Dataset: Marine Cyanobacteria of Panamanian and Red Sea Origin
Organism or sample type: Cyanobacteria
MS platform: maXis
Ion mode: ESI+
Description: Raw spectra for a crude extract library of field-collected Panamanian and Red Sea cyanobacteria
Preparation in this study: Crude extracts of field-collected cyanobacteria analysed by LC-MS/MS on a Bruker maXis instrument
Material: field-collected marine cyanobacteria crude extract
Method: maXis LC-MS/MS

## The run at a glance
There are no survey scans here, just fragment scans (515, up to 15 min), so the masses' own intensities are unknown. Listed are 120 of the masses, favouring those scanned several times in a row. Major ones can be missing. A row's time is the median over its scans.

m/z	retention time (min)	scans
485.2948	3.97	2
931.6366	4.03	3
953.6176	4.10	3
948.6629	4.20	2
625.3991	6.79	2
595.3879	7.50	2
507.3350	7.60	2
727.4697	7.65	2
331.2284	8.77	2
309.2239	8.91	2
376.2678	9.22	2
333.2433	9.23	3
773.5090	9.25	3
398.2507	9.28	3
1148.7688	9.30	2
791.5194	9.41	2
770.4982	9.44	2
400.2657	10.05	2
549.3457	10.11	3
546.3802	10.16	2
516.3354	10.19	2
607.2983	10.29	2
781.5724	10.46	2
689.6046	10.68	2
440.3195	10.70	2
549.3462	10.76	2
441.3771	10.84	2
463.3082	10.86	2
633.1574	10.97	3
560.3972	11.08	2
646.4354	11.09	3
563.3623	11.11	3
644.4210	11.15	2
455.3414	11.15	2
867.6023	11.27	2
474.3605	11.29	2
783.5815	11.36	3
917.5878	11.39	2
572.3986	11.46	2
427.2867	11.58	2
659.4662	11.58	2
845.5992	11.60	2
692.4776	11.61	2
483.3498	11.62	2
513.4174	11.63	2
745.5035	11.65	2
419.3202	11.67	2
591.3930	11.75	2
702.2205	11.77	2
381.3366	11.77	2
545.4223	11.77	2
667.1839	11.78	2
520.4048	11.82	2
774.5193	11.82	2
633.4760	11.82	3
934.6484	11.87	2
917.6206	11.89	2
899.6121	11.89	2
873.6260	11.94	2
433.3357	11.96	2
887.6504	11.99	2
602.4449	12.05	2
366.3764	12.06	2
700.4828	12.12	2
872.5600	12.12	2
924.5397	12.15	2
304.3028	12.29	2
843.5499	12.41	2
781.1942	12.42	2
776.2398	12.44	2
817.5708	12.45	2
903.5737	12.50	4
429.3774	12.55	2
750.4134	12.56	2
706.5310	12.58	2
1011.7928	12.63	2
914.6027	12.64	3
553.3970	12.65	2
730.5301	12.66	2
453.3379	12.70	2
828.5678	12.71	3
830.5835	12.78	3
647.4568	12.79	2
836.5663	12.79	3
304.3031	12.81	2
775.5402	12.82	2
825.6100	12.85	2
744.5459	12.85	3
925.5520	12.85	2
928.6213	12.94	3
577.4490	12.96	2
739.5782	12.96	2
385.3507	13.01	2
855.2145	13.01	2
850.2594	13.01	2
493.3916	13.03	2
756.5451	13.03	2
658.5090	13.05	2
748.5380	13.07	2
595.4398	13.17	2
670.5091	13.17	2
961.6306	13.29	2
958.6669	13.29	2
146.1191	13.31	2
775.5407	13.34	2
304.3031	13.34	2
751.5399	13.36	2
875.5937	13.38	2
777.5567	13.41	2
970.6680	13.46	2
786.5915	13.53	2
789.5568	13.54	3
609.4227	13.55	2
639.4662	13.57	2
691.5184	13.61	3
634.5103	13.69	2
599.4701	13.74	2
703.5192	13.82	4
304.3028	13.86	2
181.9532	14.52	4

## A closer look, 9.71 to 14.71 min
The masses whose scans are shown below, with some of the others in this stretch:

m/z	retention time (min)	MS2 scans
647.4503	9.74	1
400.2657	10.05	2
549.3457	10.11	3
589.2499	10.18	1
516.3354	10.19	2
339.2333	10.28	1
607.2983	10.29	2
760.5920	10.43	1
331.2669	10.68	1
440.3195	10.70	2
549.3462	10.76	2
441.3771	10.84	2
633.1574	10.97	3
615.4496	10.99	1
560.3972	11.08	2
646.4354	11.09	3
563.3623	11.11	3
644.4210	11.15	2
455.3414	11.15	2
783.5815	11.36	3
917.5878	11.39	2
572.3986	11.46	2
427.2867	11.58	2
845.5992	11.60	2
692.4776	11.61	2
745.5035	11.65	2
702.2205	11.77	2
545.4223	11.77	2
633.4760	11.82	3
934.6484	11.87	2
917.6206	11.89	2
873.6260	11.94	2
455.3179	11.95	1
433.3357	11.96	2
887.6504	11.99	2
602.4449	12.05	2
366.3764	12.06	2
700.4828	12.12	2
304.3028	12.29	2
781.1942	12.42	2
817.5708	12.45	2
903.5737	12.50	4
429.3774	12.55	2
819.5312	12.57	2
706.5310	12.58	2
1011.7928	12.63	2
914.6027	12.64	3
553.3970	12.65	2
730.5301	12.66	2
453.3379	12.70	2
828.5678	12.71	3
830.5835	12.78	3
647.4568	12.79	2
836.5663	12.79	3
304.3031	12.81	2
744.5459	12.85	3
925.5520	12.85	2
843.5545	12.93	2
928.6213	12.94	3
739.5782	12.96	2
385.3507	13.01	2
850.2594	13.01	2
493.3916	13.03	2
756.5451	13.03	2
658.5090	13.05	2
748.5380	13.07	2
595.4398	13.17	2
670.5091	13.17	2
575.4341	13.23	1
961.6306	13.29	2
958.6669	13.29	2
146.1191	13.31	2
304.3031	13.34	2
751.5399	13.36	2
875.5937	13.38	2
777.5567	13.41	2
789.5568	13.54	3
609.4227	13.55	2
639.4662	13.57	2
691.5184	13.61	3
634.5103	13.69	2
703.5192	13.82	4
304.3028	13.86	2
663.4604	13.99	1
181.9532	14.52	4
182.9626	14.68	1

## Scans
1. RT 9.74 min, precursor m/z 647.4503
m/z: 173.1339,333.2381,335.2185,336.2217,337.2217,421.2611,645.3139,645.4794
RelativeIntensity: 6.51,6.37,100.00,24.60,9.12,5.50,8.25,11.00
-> Ion formula probably C36H64NaO8+. A better scan would help confirm this.
Assigned peaks:
  173.1339 C13H17+
  333.2381 C19H34NaO3+

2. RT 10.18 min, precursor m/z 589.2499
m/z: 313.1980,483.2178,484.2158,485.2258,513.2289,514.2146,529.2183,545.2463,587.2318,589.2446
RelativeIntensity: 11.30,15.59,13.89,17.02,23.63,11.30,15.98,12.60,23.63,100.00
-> Ion formula probably C35H33N4O5+. A better scan would help confirm this.
Chance of each structure for C35H32N4O5 [M+H]+:
  0.17 C=Cc1c(C)c2cc3nc(c4c5[nH]c(cc6nc(cc1[nH]2)C(C)=C6CC)c(C)c5C(=O)C4C(=O)OC)C(C=CC(=O)O)=C3C
  0.83 not listed
Assigned peaks:
  484.2158 C30H30NO5+
  485.2258 C33H29N2O2+
  513.2289 C33H29N4O2+ loss of C2H4O3
  514.2146 C33H28N3O3+ loss of C2H5NO2
  529.2183 C33H29N4O3+ loss of C2H4O2
  589.2446 C35H33N4O5+ precursor

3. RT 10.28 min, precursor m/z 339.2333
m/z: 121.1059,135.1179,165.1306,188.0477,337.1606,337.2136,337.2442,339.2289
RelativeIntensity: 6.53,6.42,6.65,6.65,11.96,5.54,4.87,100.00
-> Ion formula probably C21H32NaO2+. Another ion of the same compound would help confirm this.

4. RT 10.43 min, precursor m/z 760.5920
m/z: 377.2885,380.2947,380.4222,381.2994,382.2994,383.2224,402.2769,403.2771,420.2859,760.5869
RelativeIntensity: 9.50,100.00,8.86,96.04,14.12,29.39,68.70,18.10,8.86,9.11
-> Ion formula probably C42H83NO8P+. A better scan would help confirm this.
Assigned peaks:
  380.4222 C26H54N+
  381.2994 C23H41O4+
  420.2859 C21H43NO5P+
  760.5869 C42H83NO8P+ precursor

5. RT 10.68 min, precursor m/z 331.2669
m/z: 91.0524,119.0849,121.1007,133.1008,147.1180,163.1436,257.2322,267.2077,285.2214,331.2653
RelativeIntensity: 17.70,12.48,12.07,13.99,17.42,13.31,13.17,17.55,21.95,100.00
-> Ion formula probably C22H35O2+. A better scan would help confirm this.
Assigned peaks:
  91.0524 C7H7+
  119.0849 C9H11+
  121.1007 C9H13+
  133.1008 C10H13+
  147.1180 C11H15+
  267.2077 C20H27+
  285.2214 C20H29O+ loss of C2H6O
  331.2653 C22H35O2+ precursor

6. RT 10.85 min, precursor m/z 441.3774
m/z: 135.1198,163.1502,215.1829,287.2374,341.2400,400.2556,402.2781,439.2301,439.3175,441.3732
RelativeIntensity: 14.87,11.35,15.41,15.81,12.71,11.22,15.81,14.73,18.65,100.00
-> Ion formula probably C30H49O2+. A better scan would help confirm this.

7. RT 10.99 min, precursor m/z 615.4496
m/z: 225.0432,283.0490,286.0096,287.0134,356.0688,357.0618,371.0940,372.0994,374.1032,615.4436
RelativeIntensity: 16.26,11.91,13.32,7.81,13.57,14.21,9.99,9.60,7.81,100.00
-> Reads as siloxane background ion. A better scan would help confirm this.

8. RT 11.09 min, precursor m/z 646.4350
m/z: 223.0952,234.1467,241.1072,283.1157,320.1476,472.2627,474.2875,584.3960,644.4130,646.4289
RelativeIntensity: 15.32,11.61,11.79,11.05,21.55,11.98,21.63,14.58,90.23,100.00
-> Ion formula probably C35H61NNaO8+. A better scan would help confirm this.
Assigned peaks:
  472.2627 C25H39NNaO6+
  474.2875 C25H41NNaO6+
  646.4289 C35H61NNaO8+ precursor

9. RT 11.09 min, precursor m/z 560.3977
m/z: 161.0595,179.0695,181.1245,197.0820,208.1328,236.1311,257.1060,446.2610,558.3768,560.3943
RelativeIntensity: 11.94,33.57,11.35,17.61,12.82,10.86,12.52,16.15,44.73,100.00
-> Ion formula probably C31H55NNaO6+. A better scan would help confirm this.
Assigned peaks:
  161.0595 C10H9O2+
  181.1245 C11H17O2+
  197.0820 C10H13O4+
  560.3943 C31H55NNaO6+ precursor

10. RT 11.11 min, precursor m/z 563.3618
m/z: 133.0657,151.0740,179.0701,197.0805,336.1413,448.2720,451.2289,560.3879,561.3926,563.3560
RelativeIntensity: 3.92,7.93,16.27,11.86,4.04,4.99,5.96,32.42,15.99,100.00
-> Ion formula probably C30H52NaO8+.

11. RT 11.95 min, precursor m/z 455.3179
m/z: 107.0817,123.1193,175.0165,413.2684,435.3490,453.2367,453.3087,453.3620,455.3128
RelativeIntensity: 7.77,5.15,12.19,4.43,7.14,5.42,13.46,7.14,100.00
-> Ion formula probably C27H44NaO4+. Another ion of the same compound would help confirm this.

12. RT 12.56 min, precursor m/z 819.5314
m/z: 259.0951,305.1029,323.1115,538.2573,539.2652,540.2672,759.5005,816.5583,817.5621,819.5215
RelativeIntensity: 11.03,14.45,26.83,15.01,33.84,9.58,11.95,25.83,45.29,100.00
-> Ion formula probably C44H76NaO12+. A better scan would help confirm this.

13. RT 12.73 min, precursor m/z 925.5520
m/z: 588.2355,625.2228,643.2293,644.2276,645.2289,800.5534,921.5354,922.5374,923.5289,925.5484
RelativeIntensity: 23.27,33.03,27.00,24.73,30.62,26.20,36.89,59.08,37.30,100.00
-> Ion formula probably C55H74N4NaO7+. Another ion of the same compound would help confirm this.
Assigned peaks:
  625.2228 C38H34NaO7+
  645.2289 C35H34N4NaO7+
  925.5484 C55H74N4NaO7+ precursor

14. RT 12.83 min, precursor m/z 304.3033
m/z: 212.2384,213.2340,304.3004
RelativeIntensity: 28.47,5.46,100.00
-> [M]+ of C21H38N; probably Benzododecinium, CCCCCCCCCCCC[N+](C)(C)Cc1ccccc1 or a near isomer. A better scan would help confirm this.
Assigned peaks:
  212.2384 C14H30N+ loss of C7H8
  304.3004 C21H38N+ precursor

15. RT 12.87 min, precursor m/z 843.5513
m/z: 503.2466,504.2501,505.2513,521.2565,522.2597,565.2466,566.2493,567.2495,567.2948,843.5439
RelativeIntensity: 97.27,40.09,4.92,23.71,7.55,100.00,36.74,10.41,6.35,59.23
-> Ion formula probably C53H71N4O5+. A better scan would help confirm this.
Chance of each structure for C53H70N4O5 [M+H]+:
  0.21 Aristophyll-C, C=Cc1c(C)c2cc3nc(c4c5[nH]c(cc6nc(cc1[nH]2)C(C)=C6CC)c(C)c5C(=O)OC4=O)C(CCC(=O)OCC=C(C)CCCC(C)CCCC(C)CCCC(C)C)C3C
  0.03 C=CC1=C(C)c2cc3[nH]c(c4c5[nH]c(cc6nc(cc1n2)C(C)=C6CC)c(C)c5C(=O)OC4=O)C(CCC(=O)OCC(C)=CCCC(C)CCCC(C)CCCC(C)CC)C3C
  0.76 not listed
Assigned peaks:
  503.2466 C32H31N4O2+
  521.2565 C32H33N4O3+
  565.2466 C33H33N4O5+
  843.5439 C53H71N4O5+ precursor

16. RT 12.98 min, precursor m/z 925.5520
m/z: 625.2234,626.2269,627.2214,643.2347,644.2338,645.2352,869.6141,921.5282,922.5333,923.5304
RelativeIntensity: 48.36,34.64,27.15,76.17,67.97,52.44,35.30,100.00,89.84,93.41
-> Ion formula probably C55H74N4NaO7+. Another ion of the same compound would help confirm this.
Assigned peaks:
  625.2234 C38H34NaO7+
  626.2269 C36H33N3NaO6+
  627.2214 C35H32N4NaO6+
  643.2347 C37H36N2NaO7+
  644.2338 C36H35N3NaO7+
  645.2352 C35H34N4NaO7+

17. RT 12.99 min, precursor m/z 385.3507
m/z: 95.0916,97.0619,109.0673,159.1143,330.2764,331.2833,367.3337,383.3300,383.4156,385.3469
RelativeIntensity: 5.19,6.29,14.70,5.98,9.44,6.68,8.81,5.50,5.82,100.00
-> Ion formula probably C27H45O+. A better scan would help confirm this.

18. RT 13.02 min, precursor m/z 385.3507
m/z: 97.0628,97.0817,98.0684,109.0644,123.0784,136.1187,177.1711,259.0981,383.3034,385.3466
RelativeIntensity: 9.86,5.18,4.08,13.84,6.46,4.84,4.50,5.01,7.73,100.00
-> Composition C27H45O+; not identified further. A better scan would help confirm this.

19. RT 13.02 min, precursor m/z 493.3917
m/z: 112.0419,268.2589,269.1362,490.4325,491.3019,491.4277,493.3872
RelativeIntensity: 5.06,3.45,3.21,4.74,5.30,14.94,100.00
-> Ion formula probably C28H54NaO5+. A better scan would help confirm this.

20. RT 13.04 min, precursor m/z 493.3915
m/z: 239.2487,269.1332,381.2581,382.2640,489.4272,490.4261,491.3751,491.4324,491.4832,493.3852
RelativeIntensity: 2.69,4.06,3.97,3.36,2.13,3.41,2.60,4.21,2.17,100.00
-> Ion formula probably C28H54NaO5+. A better scan would help confirm this.

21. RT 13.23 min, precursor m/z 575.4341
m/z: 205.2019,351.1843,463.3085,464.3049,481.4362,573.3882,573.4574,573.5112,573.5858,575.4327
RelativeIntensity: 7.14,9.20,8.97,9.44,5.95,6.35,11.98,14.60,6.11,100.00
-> Ion formula probably C33H60NaO6+. A better scan would help confirm this.

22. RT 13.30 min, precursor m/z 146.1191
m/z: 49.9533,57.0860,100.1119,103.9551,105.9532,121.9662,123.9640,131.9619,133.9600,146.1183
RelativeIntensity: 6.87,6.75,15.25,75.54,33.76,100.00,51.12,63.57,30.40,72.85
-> Reads as inorganic or metal-containing ion.

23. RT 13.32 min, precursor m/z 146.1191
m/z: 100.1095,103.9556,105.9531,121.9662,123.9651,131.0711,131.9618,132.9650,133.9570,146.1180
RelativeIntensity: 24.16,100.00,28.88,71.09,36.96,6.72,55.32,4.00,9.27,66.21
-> Reads as inorganic or metal-containing ion.

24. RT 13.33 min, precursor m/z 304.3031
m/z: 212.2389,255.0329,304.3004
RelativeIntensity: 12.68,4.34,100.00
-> Composition C21H38N+; not identified further. A better scan would help confirm this.
Assigned peaks:
  212.2389 C14H30N+ loss of C7H8
  304.3004 C21H38N+ precursor

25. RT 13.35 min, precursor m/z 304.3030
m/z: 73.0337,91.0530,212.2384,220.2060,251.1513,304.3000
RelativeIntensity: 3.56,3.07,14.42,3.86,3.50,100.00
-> [M]+ of C21H38N; a weak lead is Benzododecinium, CCCCCCCCCCCC[N+](C)(C)Cc1ccccc1 or something close to it.
Assigned peaks:
  91.0530 C7H7+
  212.2384 C14H30N+ loss of C7H8
  220.2060 C15H26N+ loss of C6H12
  304.3000 C21H38N+ precursor

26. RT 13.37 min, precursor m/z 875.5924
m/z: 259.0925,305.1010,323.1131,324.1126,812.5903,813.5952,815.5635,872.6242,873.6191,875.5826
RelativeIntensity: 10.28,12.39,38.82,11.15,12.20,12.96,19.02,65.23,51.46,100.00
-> Ion formula probably C48H84NaO12+.

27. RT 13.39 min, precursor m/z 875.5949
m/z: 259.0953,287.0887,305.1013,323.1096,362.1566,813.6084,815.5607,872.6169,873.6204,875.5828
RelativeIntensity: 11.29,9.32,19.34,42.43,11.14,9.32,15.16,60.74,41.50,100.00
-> Ion formula probably C48H84NaO12+.

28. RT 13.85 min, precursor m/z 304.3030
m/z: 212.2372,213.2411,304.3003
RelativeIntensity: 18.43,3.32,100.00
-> Composition C21H38N+; not identified further. A better scan would help confirm this.
Assigned peaks:
  212.2372 C14H30N+ loss of C7H8
  304.3003 C21H38N+ precursor

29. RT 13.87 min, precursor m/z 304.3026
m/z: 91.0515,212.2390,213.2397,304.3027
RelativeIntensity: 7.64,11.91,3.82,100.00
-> [M]+ of C21H38N; probably Benzododecinium, CCCCCCCCCCCC[N+](C)(C)Cc1ccccc1 or a near isomer.
Chance of each structure for C21H38N [M]+:
  0.47 Benzododecinium, CCCCCCCCCCCC[N+](C)(C)Cc1ccccc1
  0.53 not listed
Assigned peaks:
  212.2390 C14H30N+ loss of C7H8
  304.3027 C21H38N+ precursor

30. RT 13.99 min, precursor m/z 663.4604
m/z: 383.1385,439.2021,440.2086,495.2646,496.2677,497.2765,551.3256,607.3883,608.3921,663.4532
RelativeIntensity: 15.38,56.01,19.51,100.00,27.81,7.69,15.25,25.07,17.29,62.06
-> Likely Tris(2,4-di-tert-butylphenyl)phosphate, CC(C)(C)c1ccc(OP(=O)(Oc2ccc(C(C)(C)C)cc2C(C)(C)C)Oc2ccc(C(C)(C)C)cc2C(C)(C)C)c(C(C)(C)C)c1 (C42H63O4P, [M+H]+).
Chance of each structure for C42H63O4P [M+H]+:
  0.74 Tris(2,4-di-tert-butylphenyl)phosphate, CC(C)(C)c1ccc(OP(=O)(Oc2ccc(C(C)(C)C)cc2C(C)(C)C)Oc2ccc(C(C)(C)C)cc2C(C)(C)C)c(C(C)(C)C)c1
  0.26 not listed
Assigned peaks:
  383.1385 C22H24O4P+
  439.2021 C26H32O4P+
  495.2646 C30H40O4P+
  497.2765 C30H42O4P+
  551.3256 C34H48O4P+
  607.3883 C38H56O4P+ loss of C4H8
  663.4532 C42H64O4P+ precursor

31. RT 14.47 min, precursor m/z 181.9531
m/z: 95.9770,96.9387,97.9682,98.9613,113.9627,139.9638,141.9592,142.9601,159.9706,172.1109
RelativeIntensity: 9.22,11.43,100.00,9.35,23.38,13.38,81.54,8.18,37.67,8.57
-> Reads as inorganic or metal-containing ion.

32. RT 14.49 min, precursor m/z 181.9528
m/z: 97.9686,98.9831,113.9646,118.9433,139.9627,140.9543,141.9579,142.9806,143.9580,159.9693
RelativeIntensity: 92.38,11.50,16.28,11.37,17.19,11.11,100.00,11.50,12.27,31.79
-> Reads as inorganic or metal-containing ion.

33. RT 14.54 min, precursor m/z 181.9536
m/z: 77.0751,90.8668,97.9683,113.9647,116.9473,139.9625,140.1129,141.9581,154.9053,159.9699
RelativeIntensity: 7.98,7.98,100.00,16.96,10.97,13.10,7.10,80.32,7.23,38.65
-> Reads as inorganic or metal-containing ion.

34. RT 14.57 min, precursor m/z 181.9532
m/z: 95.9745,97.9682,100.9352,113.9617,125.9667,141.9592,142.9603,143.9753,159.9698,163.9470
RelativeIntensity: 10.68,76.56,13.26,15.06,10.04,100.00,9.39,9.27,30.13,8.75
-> Reads as inorganic or metal-containing ion.

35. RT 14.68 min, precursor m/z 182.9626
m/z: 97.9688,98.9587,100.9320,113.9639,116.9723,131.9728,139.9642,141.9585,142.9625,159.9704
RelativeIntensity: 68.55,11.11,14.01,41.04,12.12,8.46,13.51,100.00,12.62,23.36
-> Reads as inorganic or metal-containing ion.

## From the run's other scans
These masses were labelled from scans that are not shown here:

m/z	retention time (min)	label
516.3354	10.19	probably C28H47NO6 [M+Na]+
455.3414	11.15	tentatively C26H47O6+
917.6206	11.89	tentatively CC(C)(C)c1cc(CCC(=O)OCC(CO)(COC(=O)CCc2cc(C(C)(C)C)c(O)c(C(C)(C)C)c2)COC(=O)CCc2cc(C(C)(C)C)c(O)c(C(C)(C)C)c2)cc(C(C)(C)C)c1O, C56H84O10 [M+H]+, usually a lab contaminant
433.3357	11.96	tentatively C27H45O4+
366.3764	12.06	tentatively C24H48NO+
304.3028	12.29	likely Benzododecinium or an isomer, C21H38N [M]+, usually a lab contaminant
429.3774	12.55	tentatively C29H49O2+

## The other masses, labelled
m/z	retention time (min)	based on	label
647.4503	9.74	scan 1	tentatively C36H64NaO8+
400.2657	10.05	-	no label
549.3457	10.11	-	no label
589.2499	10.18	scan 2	tentatively C35H33N4O5+
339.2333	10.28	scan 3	tentatively C21H32NaO2+
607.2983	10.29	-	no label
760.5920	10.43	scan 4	tentatively C42H83NO8P+
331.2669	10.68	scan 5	tentatively C22H35O2+
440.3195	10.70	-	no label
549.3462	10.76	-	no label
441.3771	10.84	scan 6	tentatively C30H49O2+
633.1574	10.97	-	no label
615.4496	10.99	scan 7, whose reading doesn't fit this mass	no label
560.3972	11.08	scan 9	tentatively C31H55NNaO6+
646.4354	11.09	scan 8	tentatively C35H61NNaO8+
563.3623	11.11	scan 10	tentatively C30H52NaO8+
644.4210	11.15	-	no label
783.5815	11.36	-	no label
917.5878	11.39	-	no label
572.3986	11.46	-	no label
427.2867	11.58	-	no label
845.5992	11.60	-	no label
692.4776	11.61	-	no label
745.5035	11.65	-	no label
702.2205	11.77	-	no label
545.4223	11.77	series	likely an ethoxylated polymer, in a series 44.026 Da apart in neutral mass
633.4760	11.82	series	likely an ethoxylated polymer, in a series 44.026 Da apart in neutral mass
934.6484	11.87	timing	probably [M+NH4]+ of the molecule that gives 917.6206 (C56H84O10), usually a lab contaminant
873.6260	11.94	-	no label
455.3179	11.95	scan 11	tentatively C27H44NaO4+
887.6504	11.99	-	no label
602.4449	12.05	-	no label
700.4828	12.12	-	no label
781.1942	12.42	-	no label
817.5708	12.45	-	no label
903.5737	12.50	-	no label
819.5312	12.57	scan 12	tentatively C44H76NaO12+
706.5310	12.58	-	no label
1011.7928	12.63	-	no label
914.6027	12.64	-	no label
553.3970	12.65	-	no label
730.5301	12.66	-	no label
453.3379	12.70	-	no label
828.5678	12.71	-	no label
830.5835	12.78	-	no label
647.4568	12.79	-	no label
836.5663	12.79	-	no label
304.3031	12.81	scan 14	likely Benzododecinium or an isomer, C21H38N [M]+, usually a lab contaminant
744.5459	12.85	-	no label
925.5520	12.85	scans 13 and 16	tentatively C55H74N4NaO7+
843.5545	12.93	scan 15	tentatively C53H71N4O5+
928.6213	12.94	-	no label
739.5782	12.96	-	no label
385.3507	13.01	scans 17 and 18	tentatively C27H45O+
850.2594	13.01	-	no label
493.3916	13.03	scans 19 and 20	tentatively C28H54NaO5+
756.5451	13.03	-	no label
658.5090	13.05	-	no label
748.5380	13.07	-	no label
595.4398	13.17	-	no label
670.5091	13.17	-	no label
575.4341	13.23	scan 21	tentatively C33H60NaO6+
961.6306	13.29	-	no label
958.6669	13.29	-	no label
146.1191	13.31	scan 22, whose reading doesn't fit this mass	no label
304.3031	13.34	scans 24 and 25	tentatively Benzododecinium or an isomer, C21H38N [M]+, usually a lab contaminant
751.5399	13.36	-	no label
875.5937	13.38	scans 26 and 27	tentatively C48H84NaO12+
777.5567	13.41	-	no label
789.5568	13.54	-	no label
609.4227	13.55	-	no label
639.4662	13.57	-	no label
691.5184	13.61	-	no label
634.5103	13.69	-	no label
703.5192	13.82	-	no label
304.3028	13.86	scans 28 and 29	likely Benzododecinium or an isomer, C21H38N [M]+, usually a lab contaminant
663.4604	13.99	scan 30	likely Tris(2,4-di-tert-butylphenyl)phosphate, C42H63O4P [M+H]+, usually a lab contaminant
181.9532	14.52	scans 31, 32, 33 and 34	probably an inorganic or metal-containing ion
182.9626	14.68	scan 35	probably an inorganic or metal-containing ion

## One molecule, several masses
- At 11.89 min, 2 masses probably come from one molecule, tentatively CC(C)(C)c1cc(CCC(=O)OCC(CO)(COC(=O)CCc2cc(C(C)(C)C)c(O)c(C(C)(C)C)c2)COC(=O)CCc2cc(C(C)(C)C)c(O)c(C(C)(C)C)c2)cc(C(C)(C)C)c1O (C56H84O10), usually a lab contaminant: 917.6206 [M+H]+ and 934.6484 [M+NH4]+.